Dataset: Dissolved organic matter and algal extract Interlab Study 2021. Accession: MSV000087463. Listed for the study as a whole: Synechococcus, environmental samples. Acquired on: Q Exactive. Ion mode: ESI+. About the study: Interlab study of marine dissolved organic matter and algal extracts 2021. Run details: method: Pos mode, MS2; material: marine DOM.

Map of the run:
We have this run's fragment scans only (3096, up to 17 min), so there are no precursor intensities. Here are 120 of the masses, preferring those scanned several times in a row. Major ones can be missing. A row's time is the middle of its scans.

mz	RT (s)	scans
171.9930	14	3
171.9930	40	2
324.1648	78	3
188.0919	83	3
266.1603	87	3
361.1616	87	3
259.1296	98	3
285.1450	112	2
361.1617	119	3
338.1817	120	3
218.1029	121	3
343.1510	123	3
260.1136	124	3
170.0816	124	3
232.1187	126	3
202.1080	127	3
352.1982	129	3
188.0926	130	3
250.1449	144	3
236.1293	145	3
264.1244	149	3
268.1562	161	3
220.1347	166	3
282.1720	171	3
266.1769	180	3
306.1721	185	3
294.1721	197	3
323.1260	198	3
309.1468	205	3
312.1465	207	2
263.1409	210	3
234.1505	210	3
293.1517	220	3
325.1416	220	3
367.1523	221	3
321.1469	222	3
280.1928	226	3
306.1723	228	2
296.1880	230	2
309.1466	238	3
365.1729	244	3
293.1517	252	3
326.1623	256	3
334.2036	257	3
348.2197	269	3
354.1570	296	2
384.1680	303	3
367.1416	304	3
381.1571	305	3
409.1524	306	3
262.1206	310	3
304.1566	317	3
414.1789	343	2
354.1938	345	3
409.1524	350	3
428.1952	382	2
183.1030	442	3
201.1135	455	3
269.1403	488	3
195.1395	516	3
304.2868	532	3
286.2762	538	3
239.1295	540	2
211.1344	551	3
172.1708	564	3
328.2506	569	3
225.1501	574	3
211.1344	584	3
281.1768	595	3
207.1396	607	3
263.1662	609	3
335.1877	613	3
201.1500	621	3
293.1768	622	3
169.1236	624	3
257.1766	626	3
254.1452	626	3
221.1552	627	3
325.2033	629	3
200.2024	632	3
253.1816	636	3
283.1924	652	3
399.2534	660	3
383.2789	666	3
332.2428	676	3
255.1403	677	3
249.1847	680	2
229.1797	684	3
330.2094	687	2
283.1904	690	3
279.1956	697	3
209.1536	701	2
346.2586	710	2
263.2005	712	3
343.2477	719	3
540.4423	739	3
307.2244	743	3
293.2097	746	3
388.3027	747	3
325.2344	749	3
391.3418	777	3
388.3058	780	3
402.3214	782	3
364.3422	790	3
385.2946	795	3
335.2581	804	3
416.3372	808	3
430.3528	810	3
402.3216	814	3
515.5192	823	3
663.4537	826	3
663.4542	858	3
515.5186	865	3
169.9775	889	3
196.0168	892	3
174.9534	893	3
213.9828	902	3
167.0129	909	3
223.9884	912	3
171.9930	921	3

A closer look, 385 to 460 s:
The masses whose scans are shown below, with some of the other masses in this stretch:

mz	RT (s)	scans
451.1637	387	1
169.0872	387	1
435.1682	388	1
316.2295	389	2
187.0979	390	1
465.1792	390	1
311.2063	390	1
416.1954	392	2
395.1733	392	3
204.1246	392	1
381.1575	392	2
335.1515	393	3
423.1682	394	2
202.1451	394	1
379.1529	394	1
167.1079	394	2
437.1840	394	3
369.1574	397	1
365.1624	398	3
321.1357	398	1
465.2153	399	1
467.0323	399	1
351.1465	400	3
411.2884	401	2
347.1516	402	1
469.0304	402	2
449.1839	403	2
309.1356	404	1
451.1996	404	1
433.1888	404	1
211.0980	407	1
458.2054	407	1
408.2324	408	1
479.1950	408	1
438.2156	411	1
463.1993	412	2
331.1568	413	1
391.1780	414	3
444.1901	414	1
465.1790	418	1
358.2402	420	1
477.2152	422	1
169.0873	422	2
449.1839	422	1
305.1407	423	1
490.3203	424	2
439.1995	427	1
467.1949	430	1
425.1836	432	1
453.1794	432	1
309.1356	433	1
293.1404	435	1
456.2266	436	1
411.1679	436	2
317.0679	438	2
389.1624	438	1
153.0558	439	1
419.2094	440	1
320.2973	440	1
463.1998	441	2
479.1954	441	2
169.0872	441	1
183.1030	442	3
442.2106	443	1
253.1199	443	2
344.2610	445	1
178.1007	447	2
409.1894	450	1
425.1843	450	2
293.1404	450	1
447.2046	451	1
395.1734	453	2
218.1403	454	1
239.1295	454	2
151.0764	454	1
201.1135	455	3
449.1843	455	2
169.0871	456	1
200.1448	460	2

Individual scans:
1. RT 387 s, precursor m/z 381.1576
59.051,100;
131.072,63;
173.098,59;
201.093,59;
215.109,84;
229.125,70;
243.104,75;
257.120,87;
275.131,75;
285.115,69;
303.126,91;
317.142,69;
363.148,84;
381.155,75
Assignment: Likely formula C19H24O8 ([M+H]+, ion C19H25O8+). Confidence 0.93.
Assigned peaks:
- m/z 381.155 C19H25O8+ (precursor)
- m/z 363.148 C19H23O7+ (loss of H2O)
- m/z 317.142 C18H21O5+ (loss of CH2O2 + H2O)
- m/z 303.126 C17H19O5+ (loss of C2H6O3)
- m/z 285.115 C17H17O4+
- m/z 275.131 C16H19O4+ (loss of C3H6O4)
- m/z 257.120 C16H17O3+ (loss of C3H8O5)
- m/z 243.104 C15H15O3+ (loss of C4H10O5)
- m/z 229.125 C15H17O2+ (loss of C4H8O6)
- m/z 215.109 C14H15O2+ (loss of C5H10O6)
- m/z 201.093 C13H13O2+ (loss of C6H12O6)
- m/z 173.098 C12H13O+
- m/z 131.072 C6H11O3+
- m/z 59.051 C3H7O+

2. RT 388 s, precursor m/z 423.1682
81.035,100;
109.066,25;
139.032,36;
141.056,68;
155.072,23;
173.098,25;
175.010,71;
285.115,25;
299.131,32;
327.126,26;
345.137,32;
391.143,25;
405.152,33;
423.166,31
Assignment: Likely formula C21H26O9 ([M+H]+, ion C21H27O9+). Confidence 0.88.
Assigned peaks:
- m/z 423.166 C21H27O9+ (precursor)
- m/z 391.143 C20H23O8+ (loss of CH4O)
- m/z 345.137 C19H21O6+ (loss of C2H6O3)
- m/z 327.126 C19H19O5+
- m/z 299.131 C18H19O4+ (loss of C3H8O5)
- m/z 285.115 C17H17O4+ (loss of C4H10O5)
- m/z 173.098 C12H13O+
- m/z 155.072 C8H11O3+
- m/z 141.056 C7H9O3+
- m/z 109.066 C7H9O+
- m/z 81.035 C5H5O+

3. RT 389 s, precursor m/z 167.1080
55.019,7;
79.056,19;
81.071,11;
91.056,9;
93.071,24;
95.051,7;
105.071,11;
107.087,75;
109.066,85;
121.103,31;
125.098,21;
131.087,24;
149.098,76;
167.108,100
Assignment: The ion is C10H15O2+. Confidence 1.00.
Assigned peaks:
- m/z 167.108 C10H15O2+ (precursor)
- m/z 149.098 C10H13O+ (loss of H2O)
- m/z 131.087 C10H11+ (loss of 2 H2O)
- m/z 125.098 C8H13O+ (loss of C2H2O)
- m/z 109.066 C7H9O+ (loss of C3H6O)
- m/z 107.087 C8H11+ (loss of C2H4O2)
- m/z 105.071 C8H9+ (loss of C2H6O2)
- m/z 95.051 C6H7O+ (loss of C4H8O)
- m/z 93.071 C7H9+ (loss of C3H6O2)
- m/z 91.056 C7H7+ (loss of C3H8O2)
- m/z 81.071 C6H9+ (loss of C4H6O2)
- m/z 79.056 C6H7+ (loss of C4H8O2)
- m/z 55.019 C3H3O+ (loss of C7H12O)

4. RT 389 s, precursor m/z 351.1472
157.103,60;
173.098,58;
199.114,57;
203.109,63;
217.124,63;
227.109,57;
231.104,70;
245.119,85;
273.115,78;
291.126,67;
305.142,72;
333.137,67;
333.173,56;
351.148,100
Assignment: Likely formula C18H22O7 ([M+H]+, ion C18H23O7+). Confidence 0.89.
Assigned peaks:
- m/z 351.148 C18H23O7+ (precursor)
- m/z 333.137 C18H21O6+ (loss of H2O)
- m/z 305.142 C17H21O5+ (loss of CH2O2)
- m/z 291.126 C16H19O5+ (loss of C2H4O2)
- m/z 273.115 C16H17O4+ (loss of C2H6O3)
- m/z 245.119 C15H17O3+ (loss of C3H6O4)
- m/z 231.104 C14H15O3+ (loss of C4H8O4)
- m/z 227.109 C15H15O2+ (loss of C3H8O5)
- m/z 217.124 C14H17O2+ (loss of C4H6O5)
- m/z 203.109 C13H15O2+ (loss of C5H8O5)
- m/z 199.114 C14H15O+ (loss of C4H8O6)
- m/z 173.098 C12H13O+ (loss of C6H10O6)
- m/z 157.103 C12H13+ (loss of C6H10O7)

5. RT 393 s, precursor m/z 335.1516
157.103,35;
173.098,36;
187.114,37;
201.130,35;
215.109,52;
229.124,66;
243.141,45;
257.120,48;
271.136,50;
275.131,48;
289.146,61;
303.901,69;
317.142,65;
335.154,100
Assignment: Likely formula C18H22O6 ([M+H]+, ion C18H23O6+). Confidence 0.72.
Assigned peaks:
- m/z 335.154 C18H23O6+ (precursor)
- m/z 317.142 C18H21O5+ (loss of H2O)
- m/z 289.146 C17H21O4+ (loss of CH2O2)
- m/z 275.131 C16H19O4+ (loss of C2H4O2)
- m/z 271.136 C17H19O3+ (loss of CH2O2 + H2O)
- m/z 257.120 C16H17O3+ (loss of C2H6O3)
- m/z 243.141 C16H19O2+ (loss of C2H4O4)
- m/z 229.124 C15H17O2+ (loss of C3H6O4)
- m/z 215.109 C14H15O2+ (loss of C4H8O4)
- m/z 201.130 C14H17O+ (loss of C4H6O5)
- m/z 187.114 C13H15O+ (loss of C5H8O5)
- m/z 173.098 C12H13O+ (loss of C6H10O5)
- m/z 157.103 C12H13+ (loss of C6H10O6)

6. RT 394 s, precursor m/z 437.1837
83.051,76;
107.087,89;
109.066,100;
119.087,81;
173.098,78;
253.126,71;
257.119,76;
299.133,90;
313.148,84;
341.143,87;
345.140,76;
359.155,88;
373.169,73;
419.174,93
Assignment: Likely formula C22H28O9 ([M+H]+, ion C22H29O9+). Confidence 0.83.
Assigned peaks:
- m/z 419.174 C22H27O8+ (loss of H2O)
- m/z 373.169 C21H25O6+ (loss of CH2O2 + H2O)
- m/z 341.143 C20H21O5+
- m/z 313.148 C19H21O4+ (loss of C3H8O5)
- m/z 257.119 C16H17O3+ (loss of C6H12O6)
- m/z 253.126 C17H17O2+ (loss of C5H12O7)
- m/z 173.098 C12H13O+
- m/z 119.087 C9H11+
- m/z 109.066 C7H9O+
- m/z 107.087 C8H11+
- m/z 83.051 C5H7O+

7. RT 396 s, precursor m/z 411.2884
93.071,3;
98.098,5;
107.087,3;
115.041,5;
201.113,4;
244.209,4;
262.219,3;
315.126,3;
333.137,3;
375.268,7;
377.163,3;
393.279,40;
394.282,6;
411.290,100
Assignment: Best ion formula, uncertain: C22H39N2O5+. Confidence 0.75.
Assigned peaks:
- m/z 411.290 C22H39N2O5+ (precursor)
- m/z 393.279 C22H37N2O4+ (loss of H2O)
- m/z 375.268 C22H35N2O3+ (loss of 2 H2O)
- m/z 262.219 C17H28NO+ (loss of C5H11NO4)
- m/z 244.209 C17H26N+ (loss of C5H13NO5)
- m/z 201.113 C10H17O4+
- m/z 115.041 C5H7O3+
- m/z 107.087 C8H11+
- m/z 98.098 C6H12N+
- m/z 93.071 C7H9+

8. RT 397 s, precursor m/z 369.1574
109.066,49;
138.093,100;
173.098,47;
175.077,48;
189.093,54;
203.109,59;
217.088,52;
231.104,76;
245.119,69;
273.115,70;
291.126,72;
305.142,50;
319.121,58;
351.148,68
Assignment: Likely formula C18H24O8 ([M+H]+, ion C18H25O8+). Confidence 0.97.
Assigned peaks:
- m/z 351.148 C18H23O7+ (loss of H2O)
- m/z 319.121 C17H19O6+
- m/z 305.142 C17H21O5+ (loss of CH2O2 + H2O)
- m/z 291.126 C16H19O5+ (loss of C2H6O3)
- m/z 273.115 C16H17O4+
- m/z 245.119 C15H17O3+ (loss of C3H8O5)
- m/z 231.104 C14H15O3+ (loss of C4H10O5)
- m/z 217.088 C13H13O3+ (loss of C5H12O5)
- m/z 203.109 C13H15O2+ (loss of C5H10O6)
- m/z 189.093 C12H13O2+ (loss of C6H12O6)
- m/z 175.077 C11H11O2+ (loss of C7H14O6)
- m/z 173.098 C12H13O+ (loss of C6H12O7)
- m/z 109.066 C7H9O+

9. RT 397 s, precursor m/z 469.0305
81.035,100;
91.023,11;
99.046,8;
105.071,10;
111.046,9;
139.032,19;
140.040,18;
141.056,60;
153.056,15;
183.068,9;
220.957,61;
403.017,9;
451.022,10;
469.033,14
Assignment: Mass differences fit H2O to 451.022. Fragments with one fitting formula: 153.056 C8H9O3+, 141.056 C7H9O3+, 111.046 C6H7O2+, 105.071 C8H9+, 99.046 C5H7O2+, 81.035 C5H5O+. Formula: undetermined. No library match.

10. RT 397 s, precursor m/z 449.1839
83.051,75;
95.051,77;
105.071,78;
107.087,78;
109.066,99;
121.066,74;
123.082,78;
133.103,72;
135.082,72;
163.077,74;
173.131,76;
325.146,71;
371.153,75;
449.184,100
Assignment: Likely formula C23H28O9 ([M+H]+, ion C23H29O9+). Confidence 0.82.
Assigned peaks:
- m/z 449.184 C23H29O9+ (precursor)
- m/z 371.153 C21H23O6+ (loss of C2H6O3)
- m/z 325.146 C20H21O4+ (loss of C3H8O5)
- m/z 163.077 C10H11O2+
- m/z 121.066 C8H9O+
- m/z 109.066 C7H9O+
- m/z 107.087 C8H11+
- m/z 105.071 C8H9+
- m/z 95.051 C6H7O+
- m/z 83.051 C5H7O+

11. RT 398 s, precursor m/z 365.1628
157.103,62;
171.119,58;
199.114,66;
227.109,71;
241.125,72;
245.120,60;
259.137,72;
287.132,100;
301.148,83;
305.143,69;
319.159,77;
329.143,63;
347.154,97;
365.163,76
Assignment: Likely formula C19H24O7 ([M+H]+, ion C19H25O7+). Confidence 0.93.
Assigned peaks:
- m/z 365.163 C19H25O7+ (precursor)
- m/z 347.154 C19H23O6+ (loss of H2O)
- m/z 329.143 C19H21O5+ (loss of 2 H2O)
- m/z 319.159 C18H23O5+ (loss of CH2O2)
- m/z 301.148 C18H21O4+ (loss of CH2O2 + H2O)
- m/z 287.132 C17H19O4+ (loss of C2H6O3)
- m/z 259.137 C16H19O3+ (loss of C3H6O4)
- m/z 245.120 C15H17O3+ (loss of C4H8O4)
- m/z 241.125 C16H17O2+ (loss of C3H8O5)
- m/z 227.109 C15H15O2+ (loss of C4H10O5)
- m/z 199.114 C14H15O+ (loss of C5H10O6)
- m/z 171.119 C13H15+ (loss of C6H10O7)
- m/z 157.103 C12H13+

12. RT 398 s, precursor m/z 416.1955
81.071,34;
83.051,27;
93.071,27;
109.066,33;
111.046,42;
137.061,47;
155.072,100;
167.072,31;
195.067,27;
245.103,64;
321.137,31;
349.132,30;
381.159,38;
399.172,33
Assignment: Likely formula C19H26O9 ([M+NH4]+, ion C19H30NO9+). Confidence 0.98.
Assigned peaks:
- m/z 381.159 C19H25O8+ (loss of H2O + NH3)
- m/z 349.132 C18H21O7+
- m/z 321.137 C17H21O6+
- m/z 195.067 C10H11O4+
- m/z 167.072 C9H11O3+
- m/z 155.072 C8H11O3+
- m/z 137.061 C8H9O2+
- m/z 111.046 C6H7O2+
- m/z 109.066 C7H9O+
- m/z 93.071 C7H9+
- m/z 83.051 C5H7O+
- m/z 81.071 C6H9+

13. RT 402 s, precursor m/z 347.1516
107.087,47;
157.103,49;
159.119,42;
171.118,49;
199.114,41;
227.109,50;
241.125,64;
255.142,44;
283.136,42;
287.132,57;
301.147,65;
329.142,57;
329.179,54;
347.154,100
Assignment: The ion is C19H23O6+. Confidence 1.00.
Assigned peaks:
- m/z 347.154 C19H23O6+ (precursor)
- m/z 329.142 C19H21O5+ (loss of H2O)
- m/z 301.147 C18H21O4+ (loss of CH2O2)
- m/z 287.132 C17H19O4+ (loss of C2H4O2)
- m/z 283.136 C18H19O3+ (loss of CH2O2 + H2O)
- m/z 241.125 C16H17O2+ (loss of C3H6O4)
- m/z 227.109 C15H15O2+ (loss of C4H8O4)
- m/z 199.114 C14H15O+ (loss of C5H8O5)
- m/z 171.118 C13H15+ (loss of C6H8O6)
- m/z 159.119 C12H15+ (loss of C7H8O6)
- m/z 157.103 C12H13+ (loss of C7H10O6)
- m/z 107.087 C8H11+

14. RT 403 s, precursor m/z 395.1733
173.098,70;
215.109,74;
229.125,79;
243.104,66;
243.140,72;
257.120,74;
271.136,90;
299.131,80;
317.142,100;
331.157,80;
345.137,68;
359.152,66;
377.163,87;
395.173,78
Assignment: Likely formula C20H26O8 ([M+H]+, ion C20H27O8+). Confidence 0.87.
Assigned peaks:
- m/z 395.173 C20H27O8+ (precursor)
- m/z 377.163 C20H25O7+ (loss of H2O)
- m/z 359.152 C20H23O6+ (loss of 2 H2O)
- m/z 345.137 C19H21O6+
- m/z 331.157 C19H23O5+ (loss of CH2O2 + H2O)
- m/z 317.142 C18H21O5+ (loss of C2H6O3)
- m/z 299.131 C18H19O4+
- m/z 271.136 C17H19O3+ (loss of C3H8O5)
- m/z 257.120 C16H17O3+ (loss of C4H10O5)
- m/z 243.140 C16H19O2+ (loss of C4H8O6)
- m/z 243.104 C15H15O3+ (loss of C5H12O5)
- m/z 229.125 C15H17O2+ (loss of C5H10O6)
- m/z 215.109 C14H15O2+ (loss of C6H12O6)
- m/z 173.098 C12H13O+

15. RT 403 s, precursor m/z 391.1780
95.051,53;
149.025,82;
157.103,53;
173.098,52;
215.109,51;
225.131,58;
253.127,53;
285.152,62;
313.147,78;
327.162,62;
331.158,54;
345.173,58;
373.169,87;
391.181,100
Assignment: Likely formula C21H26O7 ([M+H]+, ion C21H27O7+). Confidence 0.92.
Assigned peaks:
- m/z 391.181 C21H27O7+ (precursor)
- m/z 373.169 C21H25O6+ (loss of H2O)
- m/z 345.173 C20H25O5+ (loss of CH2O2)
- m/z 331.158 C19H23O5+ (loss of C2H4O2)
- m/z 327.162 C20H23O4+ (loss of CH2O2 + H2O)
- m/z 313.147 C19H21O4+ (loss of C2H6O3)
- m/z 285.152 C18H21O3+ (loss of C3H6O4)
- m/z 225.131 C16H17O+ (loss of C5H10O6)
- m/z 215.109 C14H15O2+ (loss of C7H12O5)
- m/z 173.098 C12H13O+
- m/z 157.103 C12H13+
- m/z 149.025 C8H5O3+
- m/z 95.051 C6H7O+

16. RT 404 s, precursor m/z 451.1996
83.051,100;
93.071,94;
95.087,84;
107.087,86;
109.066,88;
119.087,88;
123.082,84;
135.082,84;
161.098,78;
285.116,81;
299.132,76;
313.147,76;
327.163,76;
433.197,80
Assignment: The ion is C23H31O9+. Confidence 1.00.
Assigned peaks:
- m/z 327.163 C20H23O4+ (loss of C3H8O5)
- m/z 313.147 C19H21O4+ (loss of C4H10O5)
- m/z 299.132 C18H19O4+ (loss of C5H12O5)
- m/z 285.116 C17H17O4+ (loss of C6H14O5)
- m/z 161.098 C11H13O+
- m/z 119.087 C9H11+
- m/z 109.066 C7H9O+
- m/z 107.087 C8H11+
- m/z 95.087 C7H11+
- m/z 93.071 C7H9+
- m/z 83.051 C5H7O+

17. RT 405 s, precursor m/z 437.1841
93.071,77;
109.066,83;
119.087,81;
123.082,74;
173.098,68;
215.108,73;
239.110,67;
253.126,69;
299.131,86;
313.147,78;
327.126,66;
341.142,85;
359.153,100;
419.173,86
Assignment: Likely formula C22H28O9 ([M+H]+, ion C22H29O9+). Confidence 0.83.
Assigned peaks:
- m/z 419.173 C22H27O8+ (loss of H2O)
- m/z 359.153 C20H23O6+ (loss of C2H6O3)
- m/z 341.142 C20H21O5+
- m/z 327.126 C19H19O5+
- m/z 313.147 C19H21O4+ (loss of C3H8O5)
- m/z 299.131 C18H19O4+ (loss of C4H10O5)
- m/z 253.126 C17H17O2+ (loss of C5H12O7)
- m/z 239.110 C16H15O2+ (loss of C6H14O7)
- m/z 215.108 C14H15O2+
- m/z 173.098 C12H13O+
- m/z 119.087 C9H11+
- m/z 109.066 C7H9O+
- m/z 93.071 C7H9+

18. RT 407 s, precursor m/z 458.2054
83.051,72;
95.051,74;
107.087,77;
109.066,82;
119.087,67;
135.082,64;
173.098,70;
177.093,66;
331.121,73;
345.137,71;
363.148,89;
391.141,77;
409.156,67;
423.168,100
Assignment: Best ion formula, uncertain: C21H32NO10+. Confidence 0.81.
Assigned peaks:
- m/z 423.168 C21H27O9+ (loss of H2O + NH3)
- m/z 363.148 C19H23O7+
- m/z 345.137 C19H21O6+
- m/z 331.121 C18H19O6+
- m/z 177.093 C11H13O2+
- m/z 173.098 C12H13O+
- m/z 119.087 C9H11+
- m/z 109.066 C7H9O+
- m/z 107.087 C8H11+
- m/z 95.051 C6H7O+
- m/z 83.051 C5H7O+
Ranked candidates for C21H28O10 [M+NH4]+:
- CC(=O)OCC12CC(OC(C)=O)C(C)=CC1OC1(O)C(O)C(OC(C)=O)C2(C)C12CO2: 0.04
- CC(=O)OCC12C(C=C(C)C(O)C1O)OC1C(OC(C)=O)C(OC(C)=O)C2(C)C12CO2: 0.04
- CC(=O)OCC12C(C=C(C)C(OC(C)=O)C1O)OC1C(O)C(OC(C)=O)C2(C)C12CO2: 0.03
- other: 0.89

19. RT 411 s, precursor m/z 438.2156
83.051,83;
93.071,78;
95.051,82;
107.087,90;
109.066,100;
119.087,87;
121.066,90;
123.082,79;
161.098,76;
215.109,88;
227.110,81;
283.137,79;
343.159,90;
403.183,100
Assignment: Best ion formula, uncertain: C22H32NO8+. Confidence 0.57.
Assigned peaks:
- m/z 343.159 C20H23O5+
- m/z 227.110 C15H15O2+
- m/z 215.109 C14H15O2+
- m/z 161.098 C11H13O+
- m/z 121.066 C8H9O+
- m/z 119.087 C9H11+
- m/z 109.066 C7H9O+
- m/z 107.087 C8H11+
- m/z 95.051 C6H7O+
- m/z 93.071 C7H9+
- m/z 83.051 C5H7O+
Ranked candidates for C22H28O8 [M+NH4]+:
- Eupatocunoxin, C=C1C(=O)OC2C=C(C)C(OC(C)=O)CC=C(C)C(OC(=O)C3(C)OC3C)C(O)C12: 0.29
- other: 0.71

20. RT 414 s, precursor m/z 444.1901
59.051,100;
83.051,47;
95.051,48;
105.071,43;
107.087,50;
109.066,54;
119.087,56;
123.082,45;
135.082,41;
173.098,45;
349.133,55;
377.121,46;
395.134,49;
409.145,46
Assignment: Best ion formula, uncertain: C20H30NO10+. Confidence 0.54.
Assigned peaks:
- m/z 349.133 C18H21O7+
- m/z 173.098 C12H13O+
- m/z 119.087 C9H11+
- m/z 109.066 C7H9O+
- m/z 107.087 C8H11+
- m/z 105.071 C8H9+
- m/z 95.051 C6H7O+
- m/z 83.051 C5H7O+
- m/z 59.051 C3H7O+
Ranked candidates for C20H26O10 [M+NH4]+:
- spicigeroide, CC(=O)OC(C)C(OC(C)=O)C(OC(C)=O)C(C=CC1CC=CC(=O)O1)OC(C)=O: 0.19
- other: 0.81

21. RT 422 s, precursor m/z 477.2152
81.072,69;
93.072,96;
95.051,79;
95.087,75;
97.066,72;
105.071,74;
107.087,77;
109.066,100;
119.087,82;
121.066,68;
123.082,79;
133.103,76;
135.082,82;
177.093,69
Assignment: Likely formula C25H32O9 ([M+H]+, ion C25H33O9+). Confidence 0.87.
Assigned peaks:
- m/z 177.093 C11H13O2+
- m/z 121.066 C8H9O+
- m/z 119.087 C9H11+
- m/z 109.066 C7H9O+
- m/z 107.087 C8H11+
- m/z 105.071 C8H9+
- m/z 97.066 C6H9O+
- m/z 95.087 C7H11+
- m/z 95.051 C6H7O+
- m/z 93.072 C7H9+
- m/z 81.072 C6H9+

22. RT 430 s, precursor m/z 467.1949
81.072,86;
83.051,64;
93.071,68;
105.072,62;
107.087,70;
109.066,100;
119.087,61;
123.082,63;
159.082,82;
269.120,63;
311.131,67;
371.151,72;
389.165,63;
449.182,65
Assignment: Likely formula C23H30O10 ([M+H]+, ion C23H31O10+). Confidence 0.86.
Assigned peaks:
- m/z 389.165 C21H25O7+ (loss of C2H6O3)
- m/z 371.151 C21H23O6+
- m/z 269.120 C17H17O3+ (loss of C6H14O7)
- m/z 159.082 C11H11O+
- m/z 119.087 C9H11+
- m/z 109.066 C7H9O+
- m/z 107.087 C8H11+
- m/z 105.072 C8H9+
- m/z 93.071 C7H9+
- m/z 83.051 C5H7O+
- m/z 81.072 C6H9+

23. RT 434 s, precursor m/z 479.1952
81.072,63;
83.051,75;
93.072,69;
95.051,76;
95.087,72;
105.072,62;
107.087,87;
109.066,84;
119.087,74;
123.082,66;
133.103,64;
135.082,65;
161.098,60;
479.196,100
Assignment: Likely formula C24H30O10 ([M+H]+, ion C24H31O10+). Confidence 0.90.
Assigned peaks:
- m/z 479.196 C24H31O10+ (precursor)
- m/z 161.098 C11H13O+
- m/z 119.087 C9H11+
- m/z 109.066 C7H9O+
- m/z 107.087 C8H11+
- m/z 105.072 C8H9+
- m/z 95.087 C7H11+
- m/z 95.051 C6H7O+
- m/z 93.072 C7H9+
- m/z 83.051 C5H7O+
- m/z 81.072 C6H9+

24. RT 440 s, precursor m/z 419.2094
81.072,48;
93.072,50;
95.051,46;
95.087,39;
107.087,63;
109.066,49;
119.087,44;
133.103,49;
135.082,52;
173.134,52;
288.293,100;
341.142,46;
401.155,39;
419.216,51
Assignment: The ion is C23H31O7+. Confidence 0.98.
Assigned peaks:
- m/z 419.216 C23H31O7+ (precursor)
- m/z 341.142 C20H21O5+
- m/z 173.134 C13H17+
- m/z 119.087 C9H11+
- m/z 109.066 C7H9O+
- m/z 107.087 C8H11+
- m/z 95.087 C7H11+
- m/z 95.051 C6H7O+
- m/z 93.072 C7H9+
- m/z 81.072 C6H9+

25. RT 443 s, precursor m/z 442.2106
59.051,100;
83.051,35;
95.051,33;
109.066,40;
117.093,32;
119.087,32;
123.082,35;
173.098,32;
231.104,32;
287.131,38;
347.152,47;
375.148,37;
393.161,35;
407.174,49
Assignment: Best ion formula, uncertain: C21H32NO9+. Confidence 0.80.
Assigned peaks:
- m/z 407.174 C21H27O8+ (loss of H2O + NH3)
- m/z 393.161 C20H25O8+
- m/z 375.148 C20H23O7+
- m/z 347.152 C19H23O6+
- m/z 231.104 C14H15O3+
- m/z 173.098 C12H13O+
- m/z 119.087 C9H11+
- m/z 117.093 C6H13O2+
- m/z 109.066 C7H9O+
- m/z 95.051 C6H7O+
- m/z 83.051 C5H7O+
- m/z 59.051 C3H7O+

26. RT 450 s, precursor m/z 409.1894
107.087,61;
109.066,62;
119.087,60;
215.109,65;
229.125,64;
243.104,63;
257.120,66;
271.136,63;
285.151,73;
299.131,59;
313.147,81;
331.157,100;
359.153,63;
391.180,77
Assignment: Probably not a sample metabolite as such: calcium adduct ion, CaC17H36NO5Cl+. Confidence 0.63.

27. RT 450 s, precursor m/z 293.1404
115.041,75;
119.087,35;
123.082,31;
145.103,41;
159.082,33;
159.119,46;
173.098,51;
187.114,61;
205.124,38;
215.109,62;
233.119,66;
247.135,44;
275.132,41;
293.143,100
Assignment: The ion is C16H21O5+. Confidence 1.00.
Assigned peaks:
- m/z 293.143 C16H21O5+ (precursor)
- m/z 247.135 C15H19O3+ (loss of CH2O2)
- m/z 233.119 C14H17O3+ (loss of C2H4O2)
- m/z 215.109 C14H15O2+ (loss of C2H6O3)
- m/z 205.124 C13H17O2+ (loss of C3H4O3)
- m/z 187.114 C13H15O+ (loss of C3H6O4)
- m/z 173.098 C12H13O+ (loss of C4H8O4)
- m/z 159.119 C12H15+ (loss of C4H6O5)
- m/z 159.082 C11H11O+ (loss of C5H10O4)
- m/z 119.087 C9H11+ (loss of C7H10O5)
- m/z 115.041 C5H7O3+ (loss of C11H14O2)

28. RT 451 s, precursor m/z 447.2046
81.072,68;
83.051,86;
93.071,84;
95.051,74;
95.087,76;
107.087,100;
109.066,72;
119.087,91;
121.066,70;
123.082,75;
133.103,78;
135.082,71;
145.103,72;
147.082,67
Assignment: Likely formula C24H30O8 ([M+H]+, ion C24H31O8+). Confidence 0.78.
Assigned peaks:
- m/z 147.082 C10H11O+
- m/z 121.066 C8H9O+
- m/z 119.087 C9H11+
- m/z 109.066 C7H9O+
- m/z 107.087 C8H11+
- m/z 95.087 C7H11+
- m/z 95.051 C6H7O+
- m/z 93.071 C7H9+
- m/z 83.051 C5H7O+
- m/z 81.072 C6H9+

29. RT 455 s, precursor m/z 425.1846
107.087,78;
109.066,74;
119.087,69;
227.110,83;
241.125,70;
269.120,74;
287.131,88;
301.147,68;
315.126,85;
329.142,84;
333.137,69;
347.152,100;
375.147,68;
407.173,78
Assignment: Likely formula C21H28O9 ([M+H]+, ion C21H29O9+). Confidence 0.90.
Assigned peaks:
- m/z 407.173 C21H27O8+ (loss of H2O)
- m/z 375.147 C20H23O7+
- m/z 347.152 C19H23O6+ (loss of C2H6O3)
- m/z 333.137 C18H21O6+ (loss of C3H8O3)
- m/z 329.142 C19H21O5+
- m/z 315.126 C18H19O5+
- m/z 301.147 C18H21O4+ (loss of C3H8O5)
- m/z 287.131 C17H19O4+ (loss of C4H10O5)
- m/z 241.125 C16H17O2+ (loss of C5H12O7)
- m/z 227.110 C15H15O2+ (loss of C6H14O7)
- m/z 119.087 C9H11+
- m/z 109.066 C7H9O+
- m/z 107.087 C8H11+

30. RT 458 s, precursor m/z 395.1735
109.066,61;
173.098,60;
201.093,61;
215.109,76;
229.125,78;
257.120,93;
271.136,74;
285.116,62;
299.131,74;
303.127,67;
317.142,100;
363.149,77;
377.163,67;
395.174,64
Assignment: Likely formula C20H26O8 ([M+H]+, ion C20H27O8+). Confidence 0.94.
Assigned peaks:
- m/z 395.174 C20H27O8+ (precursor)
- m/z 377.163 C20H25O7+ (loss of H2O)
- m/z 363.149 C19H23O7+ (loss of CH4O)
- m/z 317.142 C18H21O5+ (loss of C2H6O3)
- m/z 303.127 C17H19O5+ (loss of C3H8O3)
- m/z 299.131 C18H19O4+
- m/z 285.116 C17H17O4+
- m/z 271.136 C17H19O3+ (loss of C3H8O5)
- m/z 257.120 C16H17O3+ (loss of C4H10O5)
- m/z 229.125 C15H17O2+ (loss of C5H10O6)
- m/z 215.109 C14H15O2+ (loss of C6H12O6)
- m/z 201.093 C13H13O2+ (loss of C7H14O6)
- m/z 173.098 C12H13O+
- m/z 109.066 C7H9O+

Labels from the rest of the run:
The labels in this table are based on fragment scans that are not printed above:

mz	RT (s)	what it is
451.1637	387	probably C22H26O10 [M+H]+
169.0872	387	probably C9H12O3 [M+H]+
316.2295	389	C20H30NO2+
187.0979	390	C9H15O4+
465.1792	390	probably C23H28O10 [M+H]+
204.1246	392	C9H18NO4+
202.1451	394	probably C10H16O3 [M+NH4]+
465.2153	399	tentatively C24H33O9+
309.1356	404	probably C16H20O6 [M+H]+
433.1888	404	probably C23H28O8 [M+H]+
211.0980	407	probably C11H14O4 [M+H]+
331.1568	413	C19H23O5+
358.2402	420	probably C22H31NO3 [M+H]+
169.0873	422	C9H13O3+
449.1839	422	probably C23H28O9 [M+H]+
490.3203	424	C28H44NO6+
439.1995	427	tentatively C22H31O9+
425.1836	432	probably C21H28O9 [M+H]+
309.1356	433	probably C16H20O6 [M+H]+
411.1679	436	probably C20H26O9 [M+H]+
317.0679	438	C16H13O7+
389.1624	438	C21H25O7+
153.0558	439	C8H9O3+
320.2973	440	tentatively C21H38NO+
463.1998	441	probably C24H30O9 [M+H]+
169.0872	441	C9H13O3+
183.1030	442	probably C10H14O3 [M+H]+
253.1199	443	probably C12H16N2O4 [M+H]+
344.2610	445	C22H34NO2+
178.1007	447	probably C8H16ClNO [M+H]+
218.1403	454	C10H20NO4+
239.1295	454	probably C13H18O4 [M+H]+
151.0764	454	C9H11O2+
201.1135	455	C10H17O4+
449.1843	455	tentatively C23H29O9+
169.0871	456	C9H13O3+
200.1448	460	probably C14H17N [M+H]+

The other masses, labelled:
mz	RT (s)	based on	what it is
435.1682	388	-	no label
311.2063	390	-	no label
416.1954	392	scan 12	probably C19H26O9 [M+NH4]+
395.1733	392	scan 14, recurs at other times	probably C20H26O8 [M+H]+ (perhaps background, or a peak's tail)
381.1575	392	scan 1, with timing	probably [M+H-H2O]+ of the molecule that gives 416.1954 (C19H26O9)
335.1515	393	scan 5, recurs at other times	probably C18H22O6 [M+H]+ (perhaps background, or a peak's tail)
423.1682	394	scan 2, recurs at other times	probably C21H26O9 [M+H]+ (perhaps background, or a peak's tail)
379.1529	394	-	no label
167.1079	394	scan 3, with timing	probably [M+H-H2O]+ of the molecule that gives 202.1451 (C10H16O3)
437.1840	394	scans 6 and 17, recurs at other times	probably C22H28O9 [M+H]+ (perhaps background, or a peak's tail)
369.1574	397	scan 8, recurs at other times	probably C18H24O8 [M+H]+ (perhaps background, or a peak's tail)
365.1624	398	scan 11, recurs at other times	probably C19H24O7 [M+H]+ (perhaps background, or a peak's tail)
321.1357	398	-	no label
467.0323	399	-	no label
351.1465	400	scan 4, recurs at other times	probably C18H22O7 [M+H]+ (perhaps background, or a peak's tail)
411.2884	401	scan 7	tentatively C22H39N2O5+
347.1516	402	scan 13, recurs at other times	C19H23O6+ (perhaps background, or a peak's tail)
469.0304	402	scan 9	no label
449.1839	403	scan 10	probably C23H28O9 [M+H]+
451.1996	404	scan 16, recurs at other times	C23H31O9+ (perhaps background, or a peak's tail)
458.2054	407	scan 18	tentatively C21H32NO10+
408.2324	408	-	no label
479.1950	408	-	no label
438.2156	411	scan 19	tentatively C22H32NO8+
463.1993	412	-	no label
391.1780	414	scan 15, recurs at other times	probably C21H26O7 [M+H]+ (perhaps background, or a peak's tail)
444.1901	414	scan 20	tentatively C20H30NO10+
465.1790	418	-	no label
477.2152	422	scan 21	probably C25H32O9 [M+H]+
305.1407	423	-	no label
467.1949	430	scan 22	probably C23H30O10 [M+H]+
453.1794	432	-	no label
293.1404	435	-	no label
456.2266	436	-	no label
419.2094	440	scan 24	C23H31O7+
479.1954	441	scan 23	probably C24H30O10 [M+H]+
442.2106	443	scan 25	tentatively C21H32NO9+
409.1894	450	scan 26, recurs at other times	probably a calcium adduct ion (perhaps background, or a peak's tail)
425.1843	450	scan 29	probably C21H28O9 [M+H]+
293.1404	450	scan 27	C16H21O5+
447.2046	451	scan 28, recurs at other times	probably C24H30O8 [M+H]+ (perhaps background, or a peak's tail)
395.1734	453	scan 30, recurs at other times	probably C20H26O8 [M+H]+ (perhaps background, or a peak's tail)

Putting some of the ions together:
- At 392 s, 2 masses probably come from one molecule, C19H26O9: 416.1954 [M+NH4]+ and 381.1575 [M+H-H2O]+.
- At 394 s, 2 masses probably come from one molecule, C10H16O3: 202.1451 [M+NH4]+ and 167.1079 [M+H-H2O]+.